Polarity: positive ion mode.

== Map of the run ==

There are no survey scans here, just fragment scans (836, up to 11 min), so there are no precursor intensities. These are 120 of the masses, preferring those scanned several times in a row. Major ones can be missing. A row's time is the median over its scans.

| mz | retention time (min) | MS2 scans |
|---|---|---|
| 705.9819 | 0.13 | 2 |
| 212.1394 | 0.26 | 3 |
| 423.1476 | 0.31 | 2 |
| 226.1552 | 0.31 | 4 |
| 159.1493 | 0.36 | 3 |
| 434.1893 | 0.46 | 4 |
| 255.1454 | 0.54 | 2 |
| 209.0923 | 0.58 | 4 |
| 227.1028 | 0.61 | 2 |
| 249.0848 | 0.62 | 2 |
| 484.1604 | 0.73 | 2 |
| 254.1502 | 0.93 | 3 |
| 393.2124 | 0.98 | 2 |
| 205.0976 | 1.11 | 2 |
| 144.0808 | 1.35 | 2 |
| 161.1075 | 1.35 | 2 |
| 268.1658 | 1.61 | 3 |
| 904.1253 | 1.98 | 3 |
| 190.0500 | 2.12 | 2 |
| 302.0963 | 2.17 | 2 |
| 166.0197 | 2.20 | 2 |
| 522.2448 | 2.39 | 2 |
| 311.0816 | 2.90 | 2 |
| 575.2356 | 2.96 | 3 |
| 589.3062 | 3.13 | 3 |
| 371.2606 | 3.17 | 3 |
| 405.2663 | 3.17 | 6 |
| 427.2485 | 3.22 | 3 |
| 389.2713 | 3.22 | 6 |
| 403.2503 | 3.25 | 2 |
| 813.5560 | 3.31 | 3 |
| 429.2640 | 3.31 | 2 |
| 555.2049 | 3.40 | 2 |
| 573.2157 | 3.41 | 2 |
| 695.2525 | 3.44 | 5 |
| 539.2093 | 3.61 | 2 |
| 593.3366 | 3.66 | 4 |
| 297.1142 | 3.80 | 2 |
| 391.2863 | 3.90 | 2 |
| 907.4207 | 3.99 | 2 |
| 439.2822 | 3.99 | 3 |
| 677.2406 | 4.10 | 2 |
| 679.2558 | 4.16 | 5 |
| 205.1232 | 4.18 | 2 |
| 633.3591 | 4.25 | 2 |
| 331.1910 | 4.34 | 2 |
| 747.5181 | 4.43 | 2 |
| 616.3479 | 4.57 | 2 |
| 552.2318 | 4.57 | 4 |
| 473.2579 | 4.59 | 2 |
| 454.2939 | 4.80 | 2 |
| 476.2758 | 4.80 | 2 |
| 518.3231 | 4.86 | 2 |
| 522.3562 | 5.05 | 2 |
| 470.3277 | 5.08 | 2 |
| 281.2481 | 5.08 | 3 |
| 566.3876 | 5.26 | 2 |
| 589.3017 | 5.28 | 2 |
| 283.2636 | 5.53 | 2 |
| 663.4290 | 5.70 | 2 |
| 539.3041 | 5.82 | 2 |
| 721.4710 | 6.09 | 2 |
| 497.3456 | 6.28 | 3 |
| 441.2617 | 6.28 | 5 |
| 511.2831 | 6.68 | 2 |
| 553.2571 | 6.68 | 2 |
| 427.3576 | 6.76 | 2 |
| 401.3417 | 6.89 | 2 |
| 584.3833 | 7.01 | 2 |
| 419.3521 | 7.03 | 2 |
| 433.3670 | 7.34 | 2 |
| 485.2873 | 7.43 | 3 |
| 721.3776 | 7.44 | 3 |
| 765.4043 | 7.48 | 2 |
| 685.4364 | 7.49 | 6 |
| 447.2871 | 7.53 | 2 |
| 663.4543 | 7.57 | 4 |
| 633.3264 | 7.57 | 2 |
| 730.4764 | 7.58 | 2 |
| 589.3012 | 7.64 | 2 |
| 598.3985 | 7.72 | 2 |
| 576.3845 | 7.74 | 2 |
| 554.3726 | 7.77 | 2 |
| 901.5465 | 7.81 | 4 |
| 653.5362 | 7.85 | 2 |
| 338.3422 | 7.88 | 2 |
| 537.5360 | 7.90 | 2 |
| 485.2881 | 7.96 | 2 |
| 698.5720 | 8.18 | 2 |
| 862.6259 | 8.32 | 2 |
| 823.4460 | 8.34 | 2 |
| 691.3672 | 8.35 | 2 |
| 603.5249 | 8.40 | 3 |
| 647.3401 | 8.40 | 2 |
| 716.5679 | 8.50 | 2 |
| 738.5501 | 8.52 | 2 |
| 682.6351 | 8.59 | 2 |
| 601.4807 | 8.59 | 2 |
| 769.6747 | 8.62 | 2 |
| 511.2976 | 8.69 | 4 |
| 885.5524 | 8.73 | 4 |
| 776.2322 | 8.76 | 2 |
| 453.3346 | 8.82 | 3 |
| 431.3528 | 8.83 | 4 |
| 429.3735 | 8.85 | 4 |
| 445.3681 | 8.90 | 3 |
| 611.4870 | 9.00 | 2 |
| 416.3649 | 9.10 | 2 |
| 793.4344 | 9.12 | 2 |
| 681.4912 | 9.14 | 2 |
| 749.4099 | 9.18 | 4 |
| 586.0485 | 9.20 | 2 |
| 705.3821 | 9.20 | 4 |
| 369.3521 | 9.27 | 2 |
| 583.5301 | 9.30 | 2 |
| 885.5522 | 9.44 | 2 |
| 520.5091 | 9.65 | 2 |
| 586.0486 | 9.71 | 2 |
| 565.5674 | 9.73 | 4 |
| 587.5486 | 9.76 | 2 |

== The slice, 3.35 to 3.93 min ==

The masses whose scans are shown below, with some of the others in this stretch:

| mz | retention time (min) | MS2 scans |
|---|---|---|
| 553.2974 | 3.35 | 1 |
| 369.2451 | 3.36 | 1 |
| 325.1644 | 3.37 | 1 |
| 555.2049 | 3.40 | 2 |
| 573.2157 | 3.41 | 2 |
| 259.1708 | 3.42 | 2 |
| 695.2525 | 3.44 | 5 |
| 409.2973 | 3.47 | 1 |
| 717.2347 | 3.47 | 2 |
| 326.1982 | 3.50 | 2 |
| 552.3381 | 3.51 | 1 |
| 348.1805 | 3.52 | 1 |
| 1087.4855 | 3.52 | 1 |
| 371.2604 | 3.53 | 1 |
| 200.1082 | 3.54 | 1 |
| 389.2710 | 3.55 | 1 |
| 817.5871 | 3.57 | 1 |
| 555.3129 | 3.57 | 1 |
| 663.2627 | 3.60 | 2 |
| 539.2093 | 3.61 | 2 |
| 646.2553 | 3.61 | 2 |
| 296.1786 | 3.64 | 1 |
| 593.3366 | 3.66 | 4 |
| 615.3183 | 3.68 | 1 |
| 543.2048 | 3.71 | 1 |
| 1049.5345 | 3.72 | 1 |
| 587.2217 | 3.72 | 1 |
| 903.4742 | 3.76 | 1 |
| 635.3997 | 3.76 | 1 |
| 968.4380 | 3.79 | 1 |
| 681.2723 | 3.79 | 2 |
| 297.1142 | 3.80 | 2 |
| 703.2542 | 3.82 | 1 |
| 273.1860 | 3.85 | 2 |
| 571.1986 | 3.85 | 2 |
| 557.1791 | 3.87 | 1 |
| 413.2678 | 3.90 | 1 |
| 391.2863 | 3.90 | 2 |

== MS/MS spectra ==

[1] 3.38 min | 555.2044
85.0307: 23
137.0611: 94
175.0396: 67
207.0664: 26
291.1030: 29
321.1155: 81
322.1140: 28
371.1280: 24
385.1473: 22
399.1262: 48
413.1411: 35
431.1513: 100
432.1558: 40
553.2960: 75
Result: Tentative composition C33H31O8+. Another ion of the same compound would help confirm this.

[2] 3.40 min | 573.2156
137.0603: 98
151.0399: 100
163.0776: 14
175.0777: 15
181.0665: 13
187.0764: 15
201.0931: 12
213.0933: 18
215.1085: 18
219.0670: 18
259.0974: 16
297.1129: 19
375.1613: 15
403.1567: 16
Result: Tentative composition C33H33O9+. (p = 0.75).
Peak assignments:
- m/z 137.0603 C8H9O2+
- m/z 151.0399 C8H7O3+
- m/z 187.0764 C12H11O2+
- m/z 219.0670 C12H11O4+
- m/z 259.0974 C15H15O4+
- m/z 297.1129 C18H17O4+
- m/z 375.1613 C24H23O4+
- m/z 403.1567 C25H23O5+

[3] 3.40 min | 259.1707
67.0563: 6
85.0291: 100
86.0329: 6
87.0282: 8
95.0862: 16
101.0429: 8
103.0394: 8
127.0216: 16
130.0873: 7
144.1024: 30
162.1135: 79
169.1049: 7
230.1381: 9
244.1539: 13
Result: By mass alone: 95.0862 C7H11+, 85.0291 C4H5O2+. No formula scored well. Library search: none.

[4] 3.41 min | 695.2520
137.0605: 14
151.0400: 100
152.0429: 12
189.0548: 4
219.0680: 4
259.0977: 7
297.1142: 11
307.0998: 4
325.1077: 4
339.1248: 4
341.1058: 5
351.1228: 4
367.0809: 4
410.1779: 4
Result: Ion formula C40H39O11+; adduct and structure open. A better scan would help confirm this. (p = 0.93).
Peak assignments:
- m/z 137.0605 C8H9O2+
- m/z 151.0400 C8H7O3+
- m/z 189.0548 C11H9O3+
- m/z 259.0977 C15H15O4+
- m/z 297.1142 C18H17O4+
- m/z 339.1248 C20H19O5+
- m/z 367.0809 C20H15O7+

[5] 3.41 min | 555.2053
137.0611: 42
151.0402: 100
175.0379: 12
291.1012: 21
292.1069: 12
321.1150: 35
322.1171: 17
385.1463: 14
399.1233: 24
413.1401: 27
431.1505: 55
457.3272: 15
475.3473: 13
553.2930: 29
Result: Tentative composition C33H31O8+. A better scan would help confirm this. (p = 0.67).
Peak assignments:
- m/z 151.0402 C8H7O3+
- m/z 291.1012 C19H15O3+
- m/z 385.1463 C25H21O4+
- m/z 399.1233 C25H19O5+
- m/z 413.1401 C26H21O5+
- m/z 431.1505 C26H23O6+

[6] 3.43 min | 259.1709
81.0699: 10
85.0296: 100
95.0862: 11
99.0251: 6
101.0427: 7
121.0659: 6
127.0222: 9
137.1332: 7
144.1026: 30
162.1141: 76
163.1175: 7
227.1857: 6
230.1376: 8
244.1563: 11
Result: By mass alone: 137.1332 C10H17+, 121.0659 C8H9O+, 95.0862 C7H11+, 81.0699 C6H9+. No formula scored well. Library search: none.

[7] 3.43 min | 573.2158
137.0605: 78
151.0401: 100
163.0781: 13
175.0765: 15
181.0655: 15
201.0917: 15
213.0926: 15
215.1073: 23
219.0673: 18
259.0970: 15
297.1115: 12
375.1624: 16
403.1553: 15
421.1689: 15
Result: Tentative composition C33H33O9+. (p = 0.75).
Peak assignments:
- m/z 137.0605 C8H9O2+
- m/z 151.0401 C8H7O3+
- m/z 175.0765 C11H11O2+
- m/z 181.0655 C13H9O+
- m/z 201.0917 C13H13O2+
- m/z 213.0926 C14H13O2+
- m/z 215.1073 C14H15O2+
- m/z 259.0970 C15H15O4+
- m/z 297.1115 C18H17O4+
- m/z 403.1553 C25H23O5+

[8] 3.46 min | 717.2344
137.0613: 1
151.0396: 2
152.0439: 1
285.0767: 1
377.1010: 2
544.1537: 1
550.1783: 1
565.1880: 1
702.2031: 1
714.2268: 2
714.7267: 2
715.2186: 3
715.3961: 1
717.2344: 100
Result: Ion formula C40H38NaO11+; adduct and structure open. Another ion of the same compound would help confirm this. (p = 0.91).
Peak assignments:
- m/z 151.0396 C8H7O3+
- m/z 285.0767 C16H13O5+
- m/z 717.2344 C40H38NaO11+ (precursor)

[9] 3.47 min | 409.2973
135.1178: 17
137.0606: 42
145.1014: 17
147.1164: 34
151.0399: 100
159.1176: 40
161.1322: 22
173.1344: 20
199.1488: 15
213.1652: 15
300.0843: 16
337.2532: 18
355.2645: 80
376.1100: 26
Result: Tentative composition C24H41O5+. (p = 0.78). Likely class: Steroids and steroid derivatives.
Peak assignments:
- m/z 135.1178 C10H15+
- m/z 137.0606 C8H9O2+
- m/z 145.1014 C11H13+
- m/z 147.1164 C11H15+
- m/z 151.0399 C8H7O3+
- m/z 159.1176 C12H15+
- m/z 161.1322 C12H17+
- m/z 199.1488 C15H19+
- m/z 213.1652 C16H21+
- m/z 337.2532 C24H33O+
- m/z 355.2645 C24H35O2+ (3 H2O lost)

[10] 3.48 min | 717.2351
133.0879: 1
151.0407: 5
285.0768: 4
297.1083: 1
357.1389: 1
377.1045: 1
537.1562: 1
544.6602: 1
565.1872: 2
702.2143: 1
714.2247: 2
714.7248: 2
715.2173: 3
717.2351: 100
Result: Tentative composition C40H38NaO11+. Another ion of the same compound would help confirm this.

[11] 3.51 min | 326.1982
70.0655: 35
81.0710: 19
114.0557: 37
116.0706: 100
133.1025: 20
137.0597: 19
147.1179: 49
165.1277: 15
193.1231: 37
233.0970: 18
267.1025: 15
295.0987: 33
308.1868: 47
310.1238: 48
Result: C17H28NO5+; most likely C17H27NO5 as [M+H]+. No structure assigned. (p = 0.86). Likely class: Carboxylic acids and derivatives. A better scan would help confirm this.
Peak assignments:
- m/z 70.0655 C4H8N+
- m/z 81.0710 C6H9+
- m/z 114.0557 C5H8NO2+
- m/z 116.0706 C5H10NO2+
- m/z 133.1025 C10H13+
- m/z 137.0597 C8H9O2+
- m/z 147.1179 C11H15+
- m/z 165.1277 C11H17O+
- m/z 193.1231 C12H17O2+
- m/z 308.1868 C17H26NO4+ (H2O lost)

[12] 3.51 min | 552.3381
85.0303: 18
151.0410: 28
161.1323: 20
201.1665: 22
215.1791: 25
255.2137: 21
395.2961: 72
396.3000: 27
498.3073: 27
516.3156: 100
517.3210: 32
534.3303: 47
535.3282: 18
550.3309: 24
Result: Tentative composition C30H50NO6S+. (p = 0.87).
Peak assignments:
- m/z 161.1323 C12H17+
- m/z 201.1665 C12H25S+
- m/z 215.1791 C16H23+
- m/z 255.2137 C16H31S+
- m/z 498.3073 C30H44NO3S+ (3 H2O lost)
- m/z 516.3156 C30H46NO4S+ (2 H2O lost)

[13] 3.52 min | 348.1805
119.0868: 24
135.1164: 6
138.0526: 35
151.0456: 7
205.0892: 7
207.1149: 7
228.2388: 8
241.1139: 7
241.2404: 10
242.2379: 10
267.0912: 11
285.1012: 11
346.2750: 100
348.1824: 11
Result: Comes out with scan 11, and together they fit one molecule, C17H27NO5, as [M+H]+ there and [M+Na]+ here. That would make the ion C17H27NNaO5+.

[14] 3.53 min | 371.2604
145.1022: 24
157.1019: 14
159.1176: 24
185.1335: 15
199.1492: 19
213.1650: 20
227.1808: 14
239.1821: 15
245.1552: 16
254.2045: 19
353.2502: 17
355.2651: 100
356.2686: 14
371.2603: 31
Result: Ion formula C24H35O3+; adduct and structure open. (p = 1.00). Likely class: Steroids and steroid derivatives.
Peak assignments:
- m/z 145.1022 C11H13+
- m/z 157.1019 C12H13+
- m/z 159.1176 C12H15+
- m/z 185.1335 C14H17+
- m/z 199.1492 C15H19+
- m/z 213.1650 C16H21+
- m/z 227.1808 C17H23+
- m/z 245.1552 C16H21O2+
- m/z 254.2045 C19H26+•
- m/z 353.2502 C24H33O2+ (H2O lost)
- m/z 371.2603 C24H35O3+ (precursor)

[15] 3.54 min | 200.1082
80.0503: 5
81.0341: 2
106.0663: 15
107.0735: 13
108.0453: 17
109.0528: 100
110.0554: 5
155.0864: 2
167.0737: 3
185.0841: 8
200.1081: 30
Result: [M+H]+ of C13H13NO; a weak lead is 3-(4-methylanilino)phenol, Cc1ccc(Nc2cccc(O)c2)cc1 or something close to it. (p = 0.51). Likely class: Benzene and substituted derivatives.
Peak assignments:
- m/z 80.0503 C5H6N+
- m/z 106.0663 C7H8N+ (C6H6O lost)
- m/z 107.0735 C7H9N+•
- m/z 108.0453 C6H6NO+ (C7H8 lost)
- m/z 109.0528 C6H7NO+•
- m/z 200.1081 C13H14NO+ (precursor)

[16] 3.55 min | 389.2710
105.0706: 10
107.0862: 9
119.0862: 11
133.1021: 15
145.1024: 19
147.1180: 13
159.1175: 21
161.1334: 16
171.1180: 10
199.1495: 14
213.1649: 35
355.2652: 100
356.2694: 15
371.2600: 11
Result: Ion formula C24H37O4+; adduct and structure open. (p = 1.00). Likely class: Steroids and steroid derivatives.
Peak assignments:
- m/z 105.0706 C8H9+
- m/z 107.0862 C8H11+
- m/z 119.0862 C9H11+
- m/z 133.1021 C10H13+
- m/z 145.1024 C11H13+
- m/z 147.1180 C11H15+
- m/z 159.1175 C12H15+
- m/z 161.1334 C12H17+
- m/z 171.1180 C13H15+
- m/z 199.1495 C15H19+
- m/z 213.1649 C16H21+
- m/z 371.2600 C24H35O3+ (H2O lost)

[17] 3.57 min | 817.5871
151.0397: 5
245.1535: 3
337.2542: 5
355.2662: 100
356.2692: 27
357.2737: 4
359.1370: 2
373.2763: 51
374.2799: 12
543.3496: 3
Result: Ion formula C48H81O10+; adduct and structure open.

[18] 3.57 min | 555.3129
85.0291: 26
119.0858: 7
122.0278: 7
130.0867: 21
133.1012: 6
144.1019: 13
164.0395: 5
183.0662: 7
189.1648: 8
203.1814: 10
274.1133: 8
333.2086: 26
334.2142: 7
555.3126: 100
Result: By mass alone: 133.1012 C10H13+, 119.0858 C9H11+, 85.0291 C4H5O2+. No formula scored well. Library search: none.

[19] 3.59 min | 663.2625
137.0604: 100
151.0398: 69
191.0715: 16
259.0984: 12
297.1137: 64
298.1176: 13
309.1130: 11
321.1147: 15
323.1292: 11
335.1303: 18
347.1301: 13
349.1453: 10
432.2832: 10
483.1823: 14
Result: Tentative composition C40H39O9+. (p = 0.59).
Peak assignments:
- m/z 137.0604 C8H9O2+
- m/z 151.0398 C8H7O3+
- m/z 191.0715 C11H11O3+
- m/z 259.0984 C15H15O4+
- m/z 297.1137 C18H17O4+
- m/z 309.1130 C19H17O4+
- m/z 321.1147 C20H17O4+
- m/z 323.1292 C20H19O4+
- m/z 335.1303 C21H19O4+
- m/z 347.1301 C22H19O4+
- m/z 349.1453 C22H21O4+
- m/z 483.1823 C30H27O6+

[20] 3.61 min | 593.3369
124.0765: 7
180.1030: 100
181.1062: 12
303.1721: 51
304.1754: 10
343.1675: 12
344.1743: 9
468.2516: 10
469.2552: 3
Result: Tentatively Urobilinogen, CCC1=C(C)C(Cc2[nH]c(Cc3[nH]c(CC4NC(=O)C(C)=C4CC)c(C)c3CCC(=O)O)c(CCC(=O)O)c2C)NC1=O (C33H44N4O6, [M+H]+). (p = 0.65). Likely class: Tetrapyrroles and derivatives.
Peak assignments:
- m/z 124.0765 C7H10NO+
- m/z 180.1030 C10H14NO2+
- m/z 303.1721 C17H23N2O3+
- m/z 343.1675 C19H23N2O4+
Ranked candidates for C33H44N4O6 [M+H]+:
- 65% Urobilinogen, CCC1=C(C)C(Cc2[nH]c(Cc3[nH]c(CC4NC(=O)C(C)=C4CC)c(C)c3CCC(=O)O)c(CCC(=O)O)c2C)NC1=O
- 6% CCC1=C(C)C(Cc2[nH]c(Cc3[nH]c(CC4NC(=O)C(CC)=C4C)c(C)c3CCC(=O)O)c(CCC(=O)O)c2C)NC1=O
- 29% other

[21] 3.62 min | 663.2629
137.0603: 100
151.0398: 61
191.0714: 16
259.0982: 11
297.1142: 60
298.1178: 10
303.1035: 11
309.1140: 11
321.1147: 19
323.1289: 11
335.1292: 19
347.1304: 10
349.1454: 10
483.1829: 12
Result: Tentative composition C40H39O9+. (p = 0.59).
Peak assignments:
- m/z 137.0603 C8H9O2+
- m/z 151.0398 C8H7O3+
- m/z 191.0714 C11H11O3+
- m/z 259.0982 C15H15O4+
- m/z 297.1142 C18H17O4+
- m/z 303.1035 C20H15O3+
- m/z 309.1140 C19H17O4+
- m/z 321.1147 C20H17O4+
- m/z 323.1289 C20H19O4+
- m/z 335.1292 C21H19O4+
- m/z 347.1304 C22H19O4+
- m/z 349.1454 C22H21O4+
- m/z 483.1829 C30H27O6+

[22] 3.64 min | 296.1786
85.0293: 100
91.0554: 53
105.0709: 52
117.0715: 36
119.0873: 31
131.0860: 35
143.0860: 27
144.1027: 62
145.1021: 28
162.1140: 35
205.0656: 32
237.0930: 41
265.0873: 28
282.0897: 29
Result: By mass alone: 145.1021 C11H13+, 131.0860 C10H11+, 105.0709 C8H9+, 91.0554 C7H7+, 85.0293 C4H5O2+. No formula scored well. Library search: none.

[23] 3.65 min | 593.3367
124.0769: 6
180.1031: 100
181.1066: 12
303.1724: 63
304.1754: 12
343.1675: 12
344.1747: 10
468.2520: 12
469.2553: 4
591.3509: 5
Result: Tentatively Urobilinogen, CCC1=C(C)C(Cc2[nH]c(Cc3[nH]c(CC4NC(=O)C(C)=C4CC)c(C)c3CCC(=O)O)c(CCC(=O)O)c2C)NC1=O (C33H44N4O6, [M+H]+). (p = 0.65). Likely class: Tetrapyrroles and derivatives.
Peak assignments:
- m/z 124.0769 C7H10NO+
- m/z 180.1031 C10H14NO2+
- m/z 303.1724 C17H23N2O3+
- m/z 343.1675 C19H23N2O4+
- m/z 344.1747 C22H22N3O+
Ranked candidates for C33H44N4O6 [M+H]+:
- 65% Urobilinogen, CCC1=C(C)C(Cc2[nH]c(Cc3[nH]c(CC4NC(=O)C(C)=C4CC)c(C)c3CCC(=O)O)c(CCC(=O)O)c2C)NC1=O
- 6% CCC1=C(C)C(Cc2[nH]c(Cc3[nH]c(CC4NC(=O)C(CC)=C4C)c(C)c3CCC(=O)O)c(CCC(=O)O)c2C)NC1=O
- 29% other

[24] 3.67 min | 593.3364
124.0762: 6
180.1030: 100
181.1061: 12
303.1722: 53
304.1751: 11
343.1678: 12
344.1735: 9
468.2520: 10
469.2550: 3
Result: Tentatively Urobilinogen, CCC1=C(C)C(Cc2[nH]c(Cc3[nH]c(CC4NC(=O)C(C)=C4CC)c(C)c3CCC(=O)O)c(CCC(=O)O)c2C)NC1=O (C33H44N4O6, [M+H]+). (p = 0.65). Likely class: Tetrapyrroles and derivatives.
Peak assignments:
- m/z 124.0762 C7H10NO+
- m/z 180.1030 C10H14NO2+
- m/z 303.1722 C17H23N2O3+
Ranked candidates for C33H44N4O6 [M+H]+:
- 65% Urobilinogen, CCC1=C(C)C(Cc2[nH]c(Cc3[nH]c(CC4NC(=O)C(C)=C4CC)c(C)c3CCC(=O)O)c(CCC(=O)O)c2C)NC1=O
- 6% CCC1=C(C)C(Cc2[nH]c(Cc3[nH]c(CC4NC(=O)C(CC)=C4C)c(C)c3CCC(=O)O)c(CCC(=O)O)c2C)NC1=O
- 29% other

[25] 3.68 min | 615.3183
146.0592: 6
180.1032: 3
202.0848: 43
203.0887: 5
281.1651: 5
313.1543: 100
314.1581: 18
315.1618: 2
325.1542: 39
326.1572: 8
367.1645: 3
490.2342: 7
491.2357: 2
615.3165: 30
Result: Comes out with scan 20, and together they fit one molecule, C33H44N4O6, as [M+H]+ there and [M+Na]+ here. Likely Urobilinogen, CCC1=C(C)C(Cc2[nH]c(Cc3[nH]c(CC4NC(=O)C(C)=C4CC)c(C)c3CCC(=O)O)c(CCC(=O)O)c2C)NC1=O (C33H44N4O6, [M+Na]+). (p = 0.72). Likely class: Tetrapyrroles and derivatives.
Peak assignments:
- m/z 202.0848 C10H13NNaO2+
- m/z 281.1651 C18H21N2O+
- m/z 615.3165 C33H44N4NaO6+ (precursor)
Ranked candidates for C33H44N4O6 [M+Na]+:
- 72% Urobilinogen, CCC1=C(C)C(Cc2[nH]c(Cc3[nH]c(CC4NC(=O)C(C)=C4CC)c(C)c3CCC(=O)O)c(CCC(=O)O)c2C)NC1=O
- 8% CCC1=C(C)C(Cc2[nH]c(Cc3[nH]c(CC4NC(=O)C(CC)=C4C)c(C)c3CCC(=O)O)c(CCC(=O)O)c2C)NC1=O
- 20% other

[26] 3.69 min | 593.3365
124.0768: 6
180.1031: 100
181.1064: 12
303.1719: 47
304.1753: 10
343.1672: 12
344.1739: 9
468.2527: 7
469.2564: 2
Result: Comes out with scan 25, and the two masses fit one molecule, C33H44N4O6, as [M+Na]+ there and [M+H]+ here. Tentatively Urobilinogen, CCC1=C(C)C(Cc2[nH]c(Cc3[nH]c(CC4NC(=O)C(C)=C4CC)c(C)c3CCC(=O)O)c(CCC(=O)O)c2C)NC1=O (C33H44N4O6, [M+H]+). (p = 0.65). Likely class: Tetrapyrroles and derivatives.
Peak assignments:
- m/z 124.0768 C7H10NO+
- m/z 180.1031 C10H14NO2+
- m/z 303.1719 C17H23N2O3+
- m/z 343.1672 C19H23N2O4+
Ranked candidates for C33H44N4O6 [M+H]+:
- 65% Urobilinogen, CCC1=C(C)C(Cc2[nH]c(Cc3[nH]c(CC4NC(=O)C(C)=C4CC)c(C)c3CCC(=O)O)c(CCC(=O)O)c2C)NC1=O
- 6% CCC1=C(C)C(Cc2[nH]c(Cc3[nH]c(CC4NC(=O)C(CC)=C4C)c(C)c3CCC(=O)O)c(CCC(=O)O)c2C)NC1=O
- 29% other

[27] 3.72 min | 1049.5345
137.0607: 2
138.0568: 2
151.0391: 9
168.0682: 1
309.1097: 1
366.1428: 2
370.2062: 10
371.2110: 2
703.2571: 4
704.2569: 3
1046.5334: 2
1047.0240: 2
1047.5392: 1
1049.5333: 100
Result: C52H82NaO20+; most likely C52H82O20 as [M+Na]+. No structure assigned. Another ion of the same compound would help confirm this. (p = 0.87).
Peak assignments:
- m/z 137.0607 C8H9O2+
- m/z 151.0391 C8H7O3+
- m/z 309.1097 C17H18NaO4+
- m/z 703.2571 C33H44NaO15+
- m/z 704.2569 C31H44O18+•
- m/z 1049.5333 C52H82NaO20+ (precursor)

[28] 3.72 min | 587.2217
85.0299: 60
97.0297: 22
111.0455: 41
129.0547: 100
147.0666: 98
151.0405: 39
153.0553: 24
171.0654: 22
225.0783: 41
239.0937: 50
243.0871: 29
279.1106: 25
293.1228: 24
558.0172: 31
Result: By mass alone: 153.0553 C8H9O3+. No formula scored well. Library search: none.

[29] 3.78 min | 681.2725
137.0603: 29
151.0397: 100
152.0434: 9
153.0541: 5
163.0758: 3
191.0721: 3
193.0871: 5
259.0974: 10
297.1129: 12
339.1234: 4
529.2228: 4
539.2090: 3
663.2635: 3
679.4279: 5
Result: Tentatively Ramonanin B, (rel)-, C=C1C(c2ccc(O)c(OC)c2)OC(c2ccc(O)c(OC)c2)C12CCC1=C(C2)C(c2ccc(O)c(OC)c2)OC1c1ccc(O)c(OC)c1 (C40H40O10, [M+H]+). (p = 0.69).
Peak assignments:
- m/z 137.0603 C8H9O2+
- m/z 151.0397 C8H7O3+
- m/z 153.0541 C8H9O3+
- m/z 193.0871 C11H13O3+
- m/z 259.0974 C15H15O4+
- m/z 297.1129 C18H17O4+
- m/z 529.2228 C32H33O7+
Ranked candidates for C40H40O10 [M+H]+:
- 69% Ramonanin B, (rel)-, C=C1C(c2ccc(O)c(OC)c2)OC(c2ccc(O)c(OC)c2)C12CCC1=C(C2)C(c2ccc(O)c(OC)c2)OC1c1ccc(O)c(OC)c1
- 31% other

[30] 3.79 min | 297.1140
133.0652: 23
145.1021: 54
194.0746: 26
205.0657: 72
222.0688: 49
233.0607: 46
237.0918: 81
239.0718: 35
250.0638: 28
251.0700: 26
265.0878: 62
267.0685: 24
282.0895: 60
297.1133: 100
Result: C18H17O4+; most likely C18H16O4 as [M+H]+. No structure assigned. (p = 0.77).
Peak assignments:
- m/z 133.0652 C9H9O+
- m/z 145.1021 C11H13+
- m/z 205.0657 C15H9O+ (C3H8O3 lost)
- m/z 222.0688 C15H10O2+•
- m/z 233.0607 C16H9O2+
- m/z 237.0918 C16H13O2+ (C2H4O2 lost)
- m/z 239.0718 C15H11O3+ (C3H6O lost)
- m/z 250.0638 C16H10O3+•
- m/z 251.0700 C16H11O3+ (C2H6O lost)
- m/z 265.0878 C17H13O3+ (CH4O lost)
- m/z 282.0895 C17H14O4+•
- m/z 297.1133 C18H17O4+ (precursor)
Ranked candidates for C18H16O4 [M+H]+:
- 37% 5-(4-hydroxy-3-methoxyphenyl)-3-methoxynaphthalen-2-ol, COc1cc(-c2cccc3cc(O)c(OC)cc23)ccc1O
- 11% Dehydroxymethylailanthoidol, C=Cc1cc(OC)c2oc(-c3ccc(O)c(OC)c3)cc2c1
- 9% 8-(4-hydroxy-3-methoxyphenyl)-3-methoxynaphthalen-2-ol, COc1cc(-c2cccc3cc(OC)c(O)cc23)ccc1O
- 5% COc1ccc(C=Cc2cc(OC)c3ccoc3c2)cc1O
- 5% COc1ccc(C=Cc2cc(OC)c3occc3c2)cc1O
- 33% other

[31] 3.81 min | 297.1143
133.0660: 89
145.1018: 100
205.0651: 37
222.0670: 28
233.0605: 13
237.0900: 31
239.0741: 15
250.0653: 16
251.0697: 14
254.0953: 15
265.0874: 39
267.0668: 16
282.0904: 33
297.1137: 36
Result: C18H17O4+; most likely C18H16O4 as [M+H]+. No structure assigned. (p = 0.79).
Peak assignments:
- m/z 133.0660 C9H9O+
- m/z 145.1018 C11H13+
- m/z 205.0651 C15H9O+ (C3H8O3 lost)
- m/z 222.0670 C15H10O2+•
- m/z 233.0605 C16H9O2+
- m/z 237.0900 C16H13O2+ (C2H4O2 lost)
- m/z 251.0697 C16H11O3+ (C2H6O lost)
- m/z 254.0953 C16H14O3+•
- m/z 265.0874 C17H13O3+ (CH4O lost)
- m/z 267.0668 C16H11O4+ (C2H6 lost)
- m/z 282.0904 C17H14O4+•
- m/z 297.1137 C18H17O4+ (precursor)
Ranked candidates for C18H16O4 [M+H]+:
- 43% 5-(4-hydroxy-3-methoxyphenyl)-3-methoxynaphthalen-2-ol, COc1cc(-c2cccc3cc(O)c(OC)cc23)ccc1O
- 9% 8-(4-hydroxy-3-methoxyphenyl)-3-methoxynaphthalen-2-ol, COc1cc(-c2cccc3cc(OC)c(O)cc23)ccc1O
- 7% COc1ccc(C=Cc2cc(OC)c3occc3c2)cc1O
- 5% Dehydroxymethylailanthoidol, C=Cc1cc(OC)c2oc(-c3ccc(O)c(OC)c3)cc2c1
- 36% other

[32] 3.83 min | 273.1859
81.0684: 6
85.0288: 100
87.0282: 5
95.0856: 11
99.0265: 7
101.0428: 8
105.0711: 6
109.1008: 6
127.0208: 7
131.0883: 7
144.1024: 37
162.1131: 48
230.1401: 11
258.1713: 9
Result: By mass alone: 109.1008 C8H13+, 95.0856 C7H11+, 85.0288 C4H5O2+. No formula scored well. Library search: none.

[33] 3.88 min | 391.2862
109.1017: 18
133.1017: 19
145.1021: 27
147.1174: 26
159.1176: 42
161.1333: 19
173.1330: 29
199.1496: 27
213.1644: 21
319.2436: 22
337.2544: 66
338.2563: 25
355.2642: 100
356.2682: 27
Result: C24H39O4+; most likely C24H38O4 as [M+H]+. No structure assigned. (p = 0.78). Likely class: Steroids and steroid derivatives.
Peak assignments:
- m/z 109.1017 C8H13+
- m/z 133.1017 C10H13+
- m/z 145.1021 C11H13+
- m/z 147.1174 C11H15+
- m/z 159.1176 C12H15+
- m/z 161.1333 C12H17+
- m/z 173.1330 C13H17+
- m/z 199.1496 C15H19+
- m/z 213.1644 C16H21+
- m/z 319.2436 C24H31+
- m/z 337.2544 C24H33O+ (3 H2O lost)
- m/z 355.2642 C24H35O2+ (2 H2O lost)
Ranked candidates for C24H38O4 [M+H]+:
- 6% 3beta,6beta-Dihydroxychol-4-en-24-oic Acid, CC(CCC(=O)O)C1CCC2C3CC(O)C4=CC(O)CCC4(C)C3CCC12C
- 6% 3beta,7beta-Dihydroxychol-5-en-24-oic Acid, CC(CCC(=O)O)C1CCC2C3C(O)C=C4CC(O)CCC4(C)C3CCC12C
- 88% other

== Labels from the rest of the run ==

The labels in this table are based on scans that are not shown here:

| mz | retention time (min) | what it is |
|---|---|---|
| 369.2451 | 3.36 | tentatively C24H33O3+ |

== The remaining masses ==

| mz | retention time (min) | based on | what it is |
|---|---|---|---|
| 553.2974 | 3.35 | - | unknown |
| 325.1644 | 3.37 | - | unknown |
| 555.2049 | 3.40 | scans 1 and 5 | tentatively C33H31O8+ |
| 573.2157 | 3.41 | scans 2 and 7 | tentatively C33H33O9+ |
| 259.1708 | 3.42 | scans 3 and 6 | unknown |
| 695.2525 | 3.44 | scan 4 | probably C40H39O11+ |
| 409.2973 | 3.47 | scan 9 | tentatively C24H41O5+ |
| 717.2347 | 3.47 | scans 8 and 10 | probably C40H38NaO11+ |
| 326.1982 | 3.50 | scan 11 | probably C17H27NO5 [M+H]+ |
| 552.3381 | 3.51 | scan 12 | tentatively C30H50NO6S+ |
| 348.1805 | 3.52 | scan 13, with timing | probably [M+Na]+ of the molecule that gives 326.1982 (C17H27NO5) |
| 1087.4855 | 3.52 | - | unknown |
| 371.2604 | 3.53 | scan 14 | C24H35O3+ |
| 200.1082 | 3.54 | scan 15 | tentatively 3-(4-methylanilino)phenol or an isomer, C13H13NO [M+H]+ |
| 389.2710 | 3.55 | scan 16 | C24H37O4+ |
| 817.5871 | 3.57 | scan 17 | probably C48H81O10+ |
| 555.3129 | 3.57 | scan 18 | unknown |
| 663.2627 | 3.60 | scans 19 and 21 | tentatively C40H39O9+ |
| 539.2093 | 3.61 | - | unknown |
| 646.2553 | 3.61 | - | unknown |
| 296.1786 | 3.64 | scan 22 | unknown |
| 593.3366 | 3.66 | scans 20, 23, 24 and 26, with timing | probably [M+H]+ of the molecule that gives 615.3183 (likely Urobilinogen) |
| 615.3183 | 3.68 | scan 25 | likely Urobilinogen, C33H44N4O6 [M+Na]+ |
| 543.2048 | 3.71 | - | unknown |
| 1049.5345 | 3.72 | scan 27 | probably C52H82O20 [M+Na]+ |
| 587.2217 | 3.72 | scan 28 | unknown |
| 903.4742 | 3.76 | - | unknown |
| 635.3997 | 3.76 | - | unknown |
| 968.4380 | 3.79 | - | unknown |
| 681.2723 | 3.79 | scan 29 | tentatively Ramonanin B, (rel)-, C40H40O10 [M+H]+ |
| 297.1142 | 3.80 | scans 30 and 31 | probably C18H16O4 [M+H]+ |
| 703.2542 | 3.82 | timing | probably [M+Na]+ of the molecule that gives 681.2723 (tentatively Ramonanin B, (rel)-) |
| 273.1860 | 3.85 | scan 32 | unknown |
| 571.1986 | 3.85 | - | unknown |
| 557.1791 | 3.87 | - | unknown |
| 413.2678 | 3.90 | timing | probably [M+Na]+ of the molecule that gives 391.2863 (C24H38O4) |
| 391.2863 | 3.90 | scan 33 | probably C24H38O4 [M+H]+ |

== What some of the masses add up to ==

- At 3.50 min, 2 masses probably come from one molecule, C17H27NO5: 326.1982 [M+H]+ and 348.1805 [M+Na]+.
- At 3.68 min, 2 masses probably come from one molecule, likely Urobilinogen (C33H44N4O6): 615.3183 [M+Na]+ and 593.3366 [M+H]+.
- At 3.79 min, 2 masses probably come from one molecule, tentatively Ramonanin B, (rel)- (C40H40O10): 681.2723 [M+H]+ and 703.2542 [M+Na]+.
- At 3.90 min, 2 masses probably come from one molecule, C24H38O4: 391.2863 [M+H]+ and 413.2678 [M+Na]+.